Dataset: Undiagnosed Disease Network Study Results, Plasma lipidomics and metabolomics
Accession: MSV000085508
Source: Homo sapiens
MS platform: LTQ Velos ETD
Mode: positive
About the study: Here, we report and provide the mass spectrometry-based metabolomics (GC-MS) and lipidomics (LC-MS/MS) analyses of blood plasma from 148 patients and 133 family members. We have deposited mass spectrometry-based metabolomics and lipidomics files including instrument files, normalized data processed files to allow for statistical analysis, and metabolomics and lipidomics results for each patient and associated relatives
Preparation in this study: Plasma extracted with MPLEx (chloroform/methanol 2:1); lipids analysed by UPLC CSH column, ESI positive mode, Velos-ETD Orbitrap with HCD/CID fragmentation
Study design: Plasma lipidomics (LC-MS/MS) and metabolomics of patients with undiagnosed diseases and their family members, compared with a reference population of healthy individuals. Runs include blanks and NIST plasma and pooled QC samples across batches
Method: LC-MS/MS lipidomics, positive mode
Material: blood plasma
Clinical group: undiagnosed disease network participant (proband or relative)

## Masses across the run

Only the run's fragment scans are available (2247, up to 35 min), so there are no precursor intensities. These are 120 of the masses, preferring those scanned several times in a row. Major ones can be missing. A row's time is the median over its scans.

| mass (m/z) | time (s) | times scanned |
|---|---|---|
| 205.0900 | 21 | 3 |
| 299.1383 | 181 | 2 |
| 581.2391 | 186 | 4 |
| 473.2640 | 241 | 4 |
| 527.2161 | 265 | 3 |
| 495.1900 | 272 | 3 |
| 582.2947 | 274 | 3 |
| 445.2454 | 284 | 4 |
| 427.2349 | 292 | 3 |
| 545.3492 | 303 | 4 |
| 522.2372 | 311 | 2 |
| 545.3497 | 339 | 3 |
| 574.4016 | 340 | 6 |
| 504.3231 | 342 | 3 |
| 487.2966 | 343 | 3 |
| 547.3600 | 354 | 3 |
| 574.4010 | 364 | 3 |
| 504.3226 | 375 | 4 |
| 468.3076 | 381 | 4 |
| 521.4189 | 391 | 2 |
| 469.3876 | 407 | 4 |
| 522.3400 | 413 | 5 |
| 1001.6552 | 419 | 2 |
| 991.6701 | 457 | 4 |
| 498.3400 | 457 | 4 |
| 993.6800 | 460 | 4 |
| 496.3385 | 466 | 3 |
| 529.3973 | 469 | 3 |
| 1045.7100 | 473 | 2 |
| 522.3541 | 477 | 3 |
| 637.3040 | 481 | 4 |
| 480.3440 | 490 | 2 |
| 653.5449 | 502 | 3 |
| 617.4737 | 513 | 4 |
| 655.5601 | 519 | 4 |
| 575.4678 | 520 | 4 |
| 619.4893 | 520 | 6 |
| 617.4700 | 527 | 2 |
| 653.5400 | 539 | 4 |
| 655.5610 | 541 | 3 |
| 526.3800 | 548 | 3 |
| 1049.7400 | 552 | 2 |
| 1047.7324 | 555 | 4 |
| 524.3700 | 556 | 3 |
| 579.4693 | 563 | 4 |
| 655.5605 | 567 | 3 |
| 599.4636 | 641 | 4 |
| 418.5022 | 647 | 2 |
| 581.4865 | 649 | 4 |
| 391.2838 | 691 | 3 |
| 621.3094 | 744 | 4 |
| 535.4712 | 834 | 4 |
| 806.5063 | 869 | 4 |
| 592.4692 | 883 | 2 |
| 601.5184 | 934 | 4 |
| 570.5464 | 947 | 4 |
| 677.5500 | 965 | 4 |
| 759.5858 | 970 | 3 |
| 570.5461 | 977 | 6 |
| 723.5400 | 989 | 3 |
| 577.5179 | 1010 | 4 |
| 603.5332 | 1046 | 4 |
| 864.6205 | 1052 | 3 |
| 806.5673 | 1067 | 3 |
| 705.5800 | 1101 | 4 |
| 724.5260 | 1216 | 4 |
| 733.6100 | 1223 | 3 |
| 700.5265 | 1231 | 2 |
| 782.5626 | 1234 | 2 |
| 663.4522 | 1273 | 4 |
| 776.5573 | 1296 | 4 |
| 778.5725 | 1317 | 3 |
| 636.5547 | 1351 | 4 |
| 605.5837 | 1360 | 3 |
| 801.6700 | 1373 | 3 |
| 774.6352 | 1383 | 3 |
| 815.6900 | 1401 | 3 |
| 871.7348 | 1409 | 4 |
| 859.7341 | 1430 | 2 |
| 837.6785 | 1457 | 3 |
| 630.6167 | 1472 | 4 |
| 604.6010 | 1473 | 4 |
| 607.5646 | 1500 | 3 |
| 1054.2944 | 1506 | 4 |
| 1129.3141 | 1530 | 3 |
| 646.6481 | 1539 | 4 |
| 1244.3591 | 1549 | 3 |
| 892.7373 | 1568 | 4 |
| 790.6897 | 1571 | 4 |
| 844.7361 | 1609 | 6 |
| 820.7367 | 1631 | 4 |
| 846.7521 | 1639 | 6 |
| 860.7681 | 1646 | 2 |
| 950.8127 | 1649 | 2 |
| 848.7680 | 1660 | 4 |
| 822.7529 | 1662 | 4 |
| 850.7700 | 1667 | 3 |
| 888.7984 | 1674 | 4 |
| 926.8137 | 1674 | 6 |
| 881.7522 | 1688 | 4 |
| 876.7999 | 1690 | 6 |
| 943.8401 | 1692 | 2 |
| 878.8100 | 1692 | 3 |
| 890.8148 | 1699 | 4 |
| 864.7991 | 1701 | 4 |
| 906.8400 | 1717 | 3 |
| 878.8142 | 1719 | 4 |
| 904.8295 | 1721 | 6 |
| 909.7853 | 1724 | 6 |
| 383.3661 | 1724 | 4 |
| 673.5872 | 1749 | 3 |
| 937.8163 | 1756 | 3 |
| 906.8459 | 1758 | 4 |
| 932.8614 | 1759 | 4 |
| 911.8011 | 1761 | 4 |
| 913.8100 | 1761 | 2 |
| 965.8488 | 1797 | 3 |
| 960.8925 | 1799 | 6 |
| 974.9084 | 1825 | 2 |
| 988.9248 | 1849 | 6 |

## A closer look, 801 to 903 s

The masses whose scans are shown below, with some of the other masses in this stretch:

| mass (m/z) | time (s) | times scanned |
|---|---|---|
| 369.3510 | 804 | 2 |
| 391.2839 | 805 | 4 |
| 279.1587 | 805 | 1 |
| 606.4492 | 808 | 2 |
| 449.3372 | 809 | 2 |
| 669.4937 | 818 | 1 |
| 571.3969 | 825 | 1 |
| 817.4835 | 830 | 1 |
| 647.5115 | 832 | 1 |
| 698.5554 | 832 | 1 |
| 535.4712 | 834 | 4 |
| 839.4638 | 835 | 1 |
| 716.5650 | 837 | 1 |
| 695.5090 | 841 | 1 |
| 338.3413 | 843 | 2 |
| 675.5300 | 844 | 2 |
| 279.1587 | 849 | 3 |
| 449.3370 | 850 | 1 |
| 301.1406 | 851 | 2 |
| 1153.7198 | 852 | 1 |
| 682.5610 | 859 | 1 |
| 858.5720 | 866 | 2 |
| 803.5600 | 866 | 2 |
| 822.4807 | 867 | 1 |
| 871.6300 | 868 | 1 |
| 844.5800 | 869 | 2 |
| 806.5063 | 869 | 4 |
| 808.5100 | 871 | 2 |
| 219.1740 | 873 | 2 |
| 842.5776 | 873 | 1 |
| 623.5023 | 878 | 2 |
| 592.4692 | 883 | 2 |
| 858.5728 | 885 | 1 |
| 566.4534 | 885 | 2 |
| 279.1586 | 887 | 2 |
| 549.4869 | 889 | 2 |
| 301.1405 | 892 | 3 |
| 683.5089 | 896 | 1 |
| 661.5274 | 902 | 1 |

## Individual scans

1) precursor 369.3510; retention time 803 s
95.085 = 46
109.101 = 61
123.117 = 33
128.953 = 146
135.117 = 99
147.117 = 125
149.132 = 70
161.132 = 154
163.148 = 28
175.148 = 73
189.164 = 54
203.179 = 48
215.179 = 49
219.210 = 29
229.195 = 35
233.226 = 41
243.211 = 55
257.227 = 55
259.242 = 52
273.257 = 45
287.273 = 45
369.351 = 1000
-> Tentatively Cholesterol, CC(C)CCCC(C)C1CCC2C3CC=C4CC(O)CCC4(C)C3CCC12C (C27H46O, [M+H-H2O]+). Class: Steroids and steroid derivatives.
Peak assignments:
95.085 = C7H11+
109.101 = C8H13+
123.117 = C9H15+
135.117 = C10H15+
147.117 = C11H15+
149.132 = C11H17+
161.132 = C12H17+
163.148 = C12H19+
175.148 = C13H19+ (C14H26 lost)
189.164 = C14H21+ (C13H24 lost)
203.179 = C15H23+ (C12H22 lost)
215.179 = C16H23+ (C11H22 lost)
219.210 = C16H27+ (C11H18 lost)
229.195 = C17H25+ (C10H20 lost)
233.226 = C17H29+ (C10H16 lost)
243.211 = C18H27+ (C9H18 lost)
257.227 = C19H29+ (C8H16 lost)
259.242 = C19H31+ (C8H14 lost)
273.257 = C20H33+ (C7H12 lost)
287.273 = C21H35+ (C6H10 lost)
369.351 = C27H45+ precursor
Structure candidates for C27H46O [M+H-H2O]+, most likely first:
Cholesterol, CC(C)CCCC(C)C1CCC2C3CC=C4CC(O)CCC4(C)C3CCC12C, p=0.61
not listed, p=0.39

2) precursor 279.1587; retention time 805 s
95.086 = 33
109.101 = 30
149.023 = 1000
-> [M+H]+ of C16H22O4; a weak lead is Dibutyl phthalate, CCCCOC(=O)c1ccccc1C(=O)OCCCC or something close to it. Class: Benzene and substituted derivatives.
Peak assignments:
149.023 = C8H5O3+ (C8H18O lost)

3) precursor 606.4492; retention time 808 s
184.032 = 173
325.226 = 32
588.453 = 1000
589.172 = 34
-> The ion is C32H65NO7P+. This scan alone may not settle the call. Much of the strong signal is not assigned to this ion.

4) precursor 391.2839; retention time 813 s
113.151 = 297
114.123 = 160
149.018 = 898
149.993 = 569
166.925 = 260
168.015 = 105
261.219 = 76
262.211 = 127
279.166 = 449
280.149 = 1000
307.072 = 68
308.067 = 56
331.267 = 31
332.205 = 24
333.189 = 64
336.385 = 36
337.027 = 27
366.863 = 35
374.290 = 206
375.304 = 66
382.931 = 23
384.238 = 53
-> Tentative composition C24H39O4+. This scan alone may not settle the call. Much of the strong signal is not assigned to this ion.

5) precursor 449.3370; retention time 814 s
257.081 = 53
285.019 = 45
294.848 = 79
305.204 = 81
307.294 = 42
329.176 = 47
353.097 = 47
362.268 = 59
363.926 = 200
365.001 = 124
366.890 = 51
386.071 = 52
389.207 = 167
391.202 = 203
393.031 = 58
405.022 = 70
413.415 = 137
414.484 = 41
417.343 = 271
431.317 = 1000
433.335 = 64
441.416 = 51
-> Tentative composition C26H45N2O4+. This scan alone may not settle the call. Much of the strong signal is not assigned to this ion.

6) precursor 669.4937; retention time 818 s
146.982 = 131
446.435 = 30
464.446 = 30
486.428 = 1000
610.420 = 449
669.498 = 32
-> A weak lead: SM 30:1;O2, C35H71N2O6P, [M+Na]+.
Peak assignments:
146.982 = C2H5NaO4P+
486.428 = C30H57NNaO2+ (C5H14NO4P lost)
610.420 = C32H62NNaO6P+ (C3H9N lost)
669.498 = C35H71N2NaO6P+ precursor

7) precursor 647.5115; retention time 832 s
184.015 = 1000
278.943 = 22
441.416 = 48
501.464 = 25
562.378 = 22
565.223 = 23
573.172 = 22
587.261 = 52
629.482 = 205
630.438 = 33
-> Tentative composition C35H72N2O6P+. This scan alone may not settle the call.
Peak assignments:
184.015 = C7H7NO3P+

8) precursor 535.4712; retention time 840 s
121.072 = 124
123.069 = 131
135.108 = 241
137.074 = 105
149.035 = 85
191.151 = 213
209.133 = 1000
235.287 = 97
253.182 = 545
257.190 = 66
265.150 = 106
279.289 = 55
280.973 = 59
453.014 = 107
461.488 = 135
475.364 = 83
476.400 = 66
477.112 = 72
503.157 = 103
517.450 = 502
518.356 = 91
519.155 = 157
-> The ion is C34H63O4+. This scan alone may not settle the call.

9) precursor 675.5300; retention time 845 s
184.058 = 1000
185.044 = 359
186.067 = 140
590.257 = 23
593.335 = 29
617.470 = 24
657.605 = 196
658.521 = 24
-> Tentative formulas, best first: C38H76O7P+, score 0.45. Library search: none.

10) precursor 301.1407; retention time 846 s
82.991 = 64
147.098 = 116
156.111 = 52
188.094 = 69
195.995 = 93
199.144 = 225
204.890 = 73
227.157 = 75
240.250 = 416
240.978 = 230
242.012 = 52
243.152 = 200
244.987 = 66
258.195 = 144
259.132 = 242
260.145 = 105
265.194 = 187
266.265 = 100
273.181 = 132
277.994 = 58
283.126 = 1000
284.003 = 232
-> Tentative composition C16H22NaO4+. This scan alone may not settle the call.

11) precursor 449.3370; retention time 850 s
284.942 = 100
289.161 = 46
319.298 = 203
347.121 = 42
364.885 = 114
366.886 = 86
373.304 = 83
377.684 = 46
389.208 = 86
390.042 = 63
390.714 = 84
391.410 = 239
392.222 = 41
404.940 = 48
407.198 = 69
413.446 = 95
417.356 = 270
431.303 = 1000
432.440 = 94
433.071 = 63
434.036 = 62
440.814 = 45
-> Tentative composition C26H45N2O4+. This scan alone may not settle the call.
Peak assignments:
319.298 = C22H39O+ (C4H6N2O3 lost)
373.304 = C20H41N2O4+ (C6H4 lost)
431.303 = C26H41NO4+•

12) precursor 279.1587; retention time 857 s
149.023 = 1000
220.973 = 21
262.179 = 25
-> Likely formula C16H22O4 ([M+H]+, ion C16H23O4+). Class: Benzene and substituted derivatives.
Peak assignments:
149.023 = C8H5O3+ (C8H18O lost)

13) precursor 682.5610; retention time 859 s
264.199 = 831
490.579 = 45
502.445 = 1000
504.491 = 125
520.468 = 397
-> The ion is C40H76NO7+. This scan alone may not settle the call.

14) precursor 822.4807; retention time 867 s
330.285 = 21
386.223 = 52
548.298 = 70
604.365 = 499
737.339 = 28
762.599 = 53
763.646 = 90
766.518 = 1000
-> Tentative composition C48H69KN3O6+. This ion alone may not settle the call.

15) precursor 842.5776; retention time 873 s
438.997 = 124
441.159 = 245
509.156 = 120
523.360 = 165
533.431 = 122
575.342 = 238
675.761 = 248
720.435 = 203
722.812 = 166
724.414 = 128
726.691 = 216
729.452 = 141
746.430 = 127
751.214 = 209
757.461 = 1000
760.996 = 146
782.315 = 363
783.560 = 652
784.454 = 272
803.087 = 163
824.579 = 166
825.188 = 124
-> Tentative composition C50H76N5O6+. This ion alone may not settle the call.

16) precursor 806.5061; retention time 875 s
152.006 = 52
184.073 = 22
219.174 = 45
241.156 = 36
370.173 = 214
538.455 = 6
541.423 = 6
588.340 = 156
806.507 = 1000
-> [M+Na]+ of C48H69N3O6; a weak lead is CC(C)Cc1cc(Cn2c(=O)n(Cc3cc(CC(C)C)c(O)c(C(C)(C)C)c3)c(=O)n(Cc3cc(CC(C)C)c(O)c(C(C)(C)C)c3)c2=O)cc(C(C)(C)C)c1O or something close to it. Class: Benzene and substituted derivatives.
Peak assignments:
152.006 = C3H3N3NaO3+
219.174 = C15H23O+
241.156 = C15H22NaO+
370.173 = C18H25N3NaO4+
588.340 = C33H47N3NaO5+
806.507 = C48H69N3NaO6+ precursor

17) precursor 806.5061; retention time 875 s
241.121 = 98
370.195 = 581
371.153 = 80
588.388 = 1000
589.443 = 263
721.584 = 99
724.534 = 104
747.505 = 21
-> Likely formula C48H69N3O6 ([M+Na]+, ion C48H69N3NaO6+). Class: Benzene and substituted derivatives. This scan alone may not settle the call.
Peak assignments:
370.195 = C15H29N3NaO6+
588.388 = C35H53N2NaO4+•
589.443 = C34H62NaO6+

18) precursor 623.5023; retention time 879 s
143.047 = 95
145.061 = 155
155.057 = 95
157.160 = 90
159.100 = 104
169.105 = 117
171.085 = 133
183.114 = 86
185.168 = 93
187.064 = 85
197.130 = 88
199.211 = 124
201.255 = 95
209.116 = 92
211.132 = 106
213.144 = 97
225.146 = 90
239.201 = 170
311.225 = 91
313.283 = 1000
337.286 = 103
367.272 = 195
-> The ion is C41H67O4+. This scan alone may not settle the call. Much of the strong signal is not assigned to this ion.

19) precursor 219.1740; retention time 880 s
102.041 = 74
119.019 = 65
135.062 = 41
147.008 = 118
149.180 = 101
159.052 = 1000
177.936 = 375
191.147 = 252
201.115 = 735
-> Tentative composition C15H23O+. This scan alone may not settle the call. Much of the strong signal is not assigned to this ion.

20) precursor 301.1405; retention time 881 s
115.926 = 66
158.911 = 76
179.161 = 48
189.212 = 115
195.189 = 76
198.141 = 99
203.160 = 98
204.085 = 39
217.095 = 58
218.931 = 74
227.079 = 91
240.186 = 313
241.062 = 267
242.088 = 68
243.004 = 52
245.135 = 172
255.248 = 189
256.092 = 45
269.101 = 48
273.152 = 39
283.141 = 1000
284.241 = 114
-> The ion is C16H22NaO4+. This ion alone may not settle the call. Much of the strong signal is not assigned to this ion.

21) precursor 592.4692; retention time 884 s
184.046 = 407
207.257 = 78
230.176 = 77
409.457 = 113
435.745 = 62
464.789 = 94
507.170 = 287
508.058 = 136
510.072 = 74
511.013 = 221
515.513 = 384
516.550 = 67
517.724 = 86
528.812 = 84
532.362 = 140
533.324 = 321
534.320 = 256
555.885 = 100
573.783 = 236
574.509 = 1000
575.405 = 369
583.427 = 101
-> The ion is C32H67NO6P+. This scan alone may not settle the call. Much of the strong signal is not assigned to this ion.

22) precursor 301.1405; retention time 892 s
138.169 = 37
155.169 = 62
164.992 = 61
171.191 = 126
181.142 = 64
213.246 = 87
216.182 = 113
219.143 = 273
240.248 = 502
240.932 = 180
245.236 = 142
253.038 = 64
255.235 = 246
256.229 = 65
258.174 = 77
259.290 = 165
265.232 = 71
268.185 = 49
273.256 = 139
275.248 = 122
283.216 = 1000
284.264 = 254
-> The ion is C16H22NaO4+. This ion alone may not settle the call. Much of the strong signal is not assigned to this ion.

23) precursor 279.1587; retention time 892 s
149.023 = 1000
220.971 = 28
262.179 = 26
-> Likely formula C16H22O4 ([M+H]+, ion C16H23O4+). Class: Benzene and substituted derivatives.
Peak assignments:
149.023 = C8H5O3+ (C8H18O lost)

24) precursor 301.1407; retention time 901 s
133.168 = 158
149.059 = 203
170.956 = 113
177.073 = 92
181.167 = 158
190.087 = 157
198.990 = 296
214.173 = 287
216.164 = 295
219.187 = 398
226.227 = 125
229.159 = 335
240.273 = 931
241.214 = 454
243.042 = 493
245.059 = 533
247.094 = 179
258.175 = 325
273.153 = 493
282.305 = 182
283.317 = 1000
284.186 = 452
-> The ion is C16H22NaO4+. This ion alone may not settle the call. Much of the strong signal is not assigned to this ion.

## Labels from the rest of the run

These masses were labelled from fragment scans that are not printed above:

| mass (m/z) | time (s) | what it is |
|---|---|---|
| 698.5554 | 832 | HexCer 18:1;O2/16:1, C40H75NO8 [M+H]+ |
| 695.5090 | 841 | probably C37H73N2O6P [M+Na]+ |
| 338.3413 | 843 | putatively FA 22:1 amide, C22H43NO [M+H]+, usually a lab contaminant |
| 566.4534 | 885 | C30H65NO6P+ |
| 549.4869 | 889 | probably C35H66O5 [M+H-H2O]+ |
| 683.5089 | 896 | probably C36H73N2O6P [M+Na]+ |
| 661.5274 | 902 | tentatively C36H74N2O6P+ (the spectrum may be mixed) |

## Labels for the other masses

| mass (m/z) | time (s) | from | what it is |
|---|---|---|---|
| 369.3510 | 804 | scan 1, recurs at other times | tentatively Cholesterol, C27H46O [M+H-H2O]+ (perhaps background, or a peak's tail) |
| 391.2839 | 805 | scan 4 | tentatively C24H39O4+ (the spectrum may be mixed) |
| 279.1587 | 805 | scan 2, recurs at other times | tentatively Dibutyl phthalate or an isomer, C16H22O4 [M+H]+, usually a lab contaminant (perhaps background, or a peak's tail) |
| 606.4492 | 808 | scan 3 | probably C32H65NO7P+ (the spectrum may be mixed) |
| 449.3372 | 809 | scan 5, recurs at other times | tentatively C26H45N2O4+ (the spectrum may be mixed) (perhaps background, or a peak's tail) |
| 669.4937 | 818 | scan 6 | tentatively SM 30:1;O2, C35H71N2O6P [M+Na]+ |
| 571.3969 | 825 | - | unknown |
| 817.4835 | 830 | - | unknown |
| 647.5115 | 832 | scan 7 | tentatively C35H72N2O6P+ |
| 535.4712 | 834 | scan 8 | probably C34H63O4+ |
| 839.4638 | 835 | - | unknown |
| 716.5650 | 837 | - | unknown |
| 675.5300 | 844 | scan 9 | unknown |
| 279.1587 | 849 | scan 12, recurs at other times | probably C16H22O4 [M+H]+ (perhaps background, or a peak's tail) |
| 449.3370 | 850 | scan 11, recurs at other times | tentatively C26H45N2O4+ (perhaps background, or a peak's tail) |
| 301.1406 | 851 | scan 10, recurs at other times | tentatively C16H22NaO4+ (perhaps background, or a peak's tail) |
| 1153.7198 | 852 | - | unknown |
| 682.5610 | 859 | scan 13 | probably C40H76NO7+ |
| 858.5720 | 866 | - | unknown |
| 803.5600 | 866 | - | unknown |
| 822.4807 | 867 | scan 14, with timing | probably [M+K]+ of the molecule that gives 806.5063 (C48H69N3O6), usually a lab contaminant |
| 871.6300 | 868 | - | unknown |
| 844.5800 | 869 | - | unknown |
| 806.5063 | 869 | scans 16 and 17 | tentatively CC(C)Cc1cc(Cn2c(=O)n(Cc3cc(CC(C)C)c(O)c(C(C)(C)C)c3)c(=O)n(Cc3cc(CC(C)C)c(O)c(C(C)(C)C)c3)c2=O)cc(C(C)(C)C)c1O or an isomer, C48H69N3O6 [M+Na]+, usually a lab contaminant |
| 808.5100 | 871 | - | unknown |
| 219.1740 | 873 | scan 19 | tentatively C15H23O+ (the spectrum may be mixed) |
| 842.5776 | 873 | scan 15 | tentatively C50H76N5O6+ |
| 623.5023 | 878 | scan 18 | probably C41H67O4+ (the spectrum may be mixed) |
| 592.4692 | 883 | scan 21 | probably C32H67NO6P+ (the spectrum may be mixed) |
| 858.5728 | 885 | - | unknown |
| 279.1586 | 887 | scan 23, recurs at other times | probably C16H22O4 [M+H]+ (perhaps background, or a peak's tail) |
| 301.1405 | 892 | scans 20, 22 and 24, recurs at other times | probably C16H22NaO4+ (the spectrum may be mixed) (perhaps background, or a peak's tail) |

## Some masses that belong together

- At 869 s, 2 masses probably come from one molecule, tentatively CC(C)Cc1cc(Cn2c(=O)n(Cc3cc(CC(C)C)c(O)c(C(C)(C)C)c3)c(=O)n(Cc3cc(CC(C)C)c(O)c(C(C)(C)C)c3)c2=O)cc(C(C)(C)C)c1O or an isomer (C48H69N3O6), usually a lab contaminant: 806.5063 [M+Na]+ and 822.4807 [M+K]+.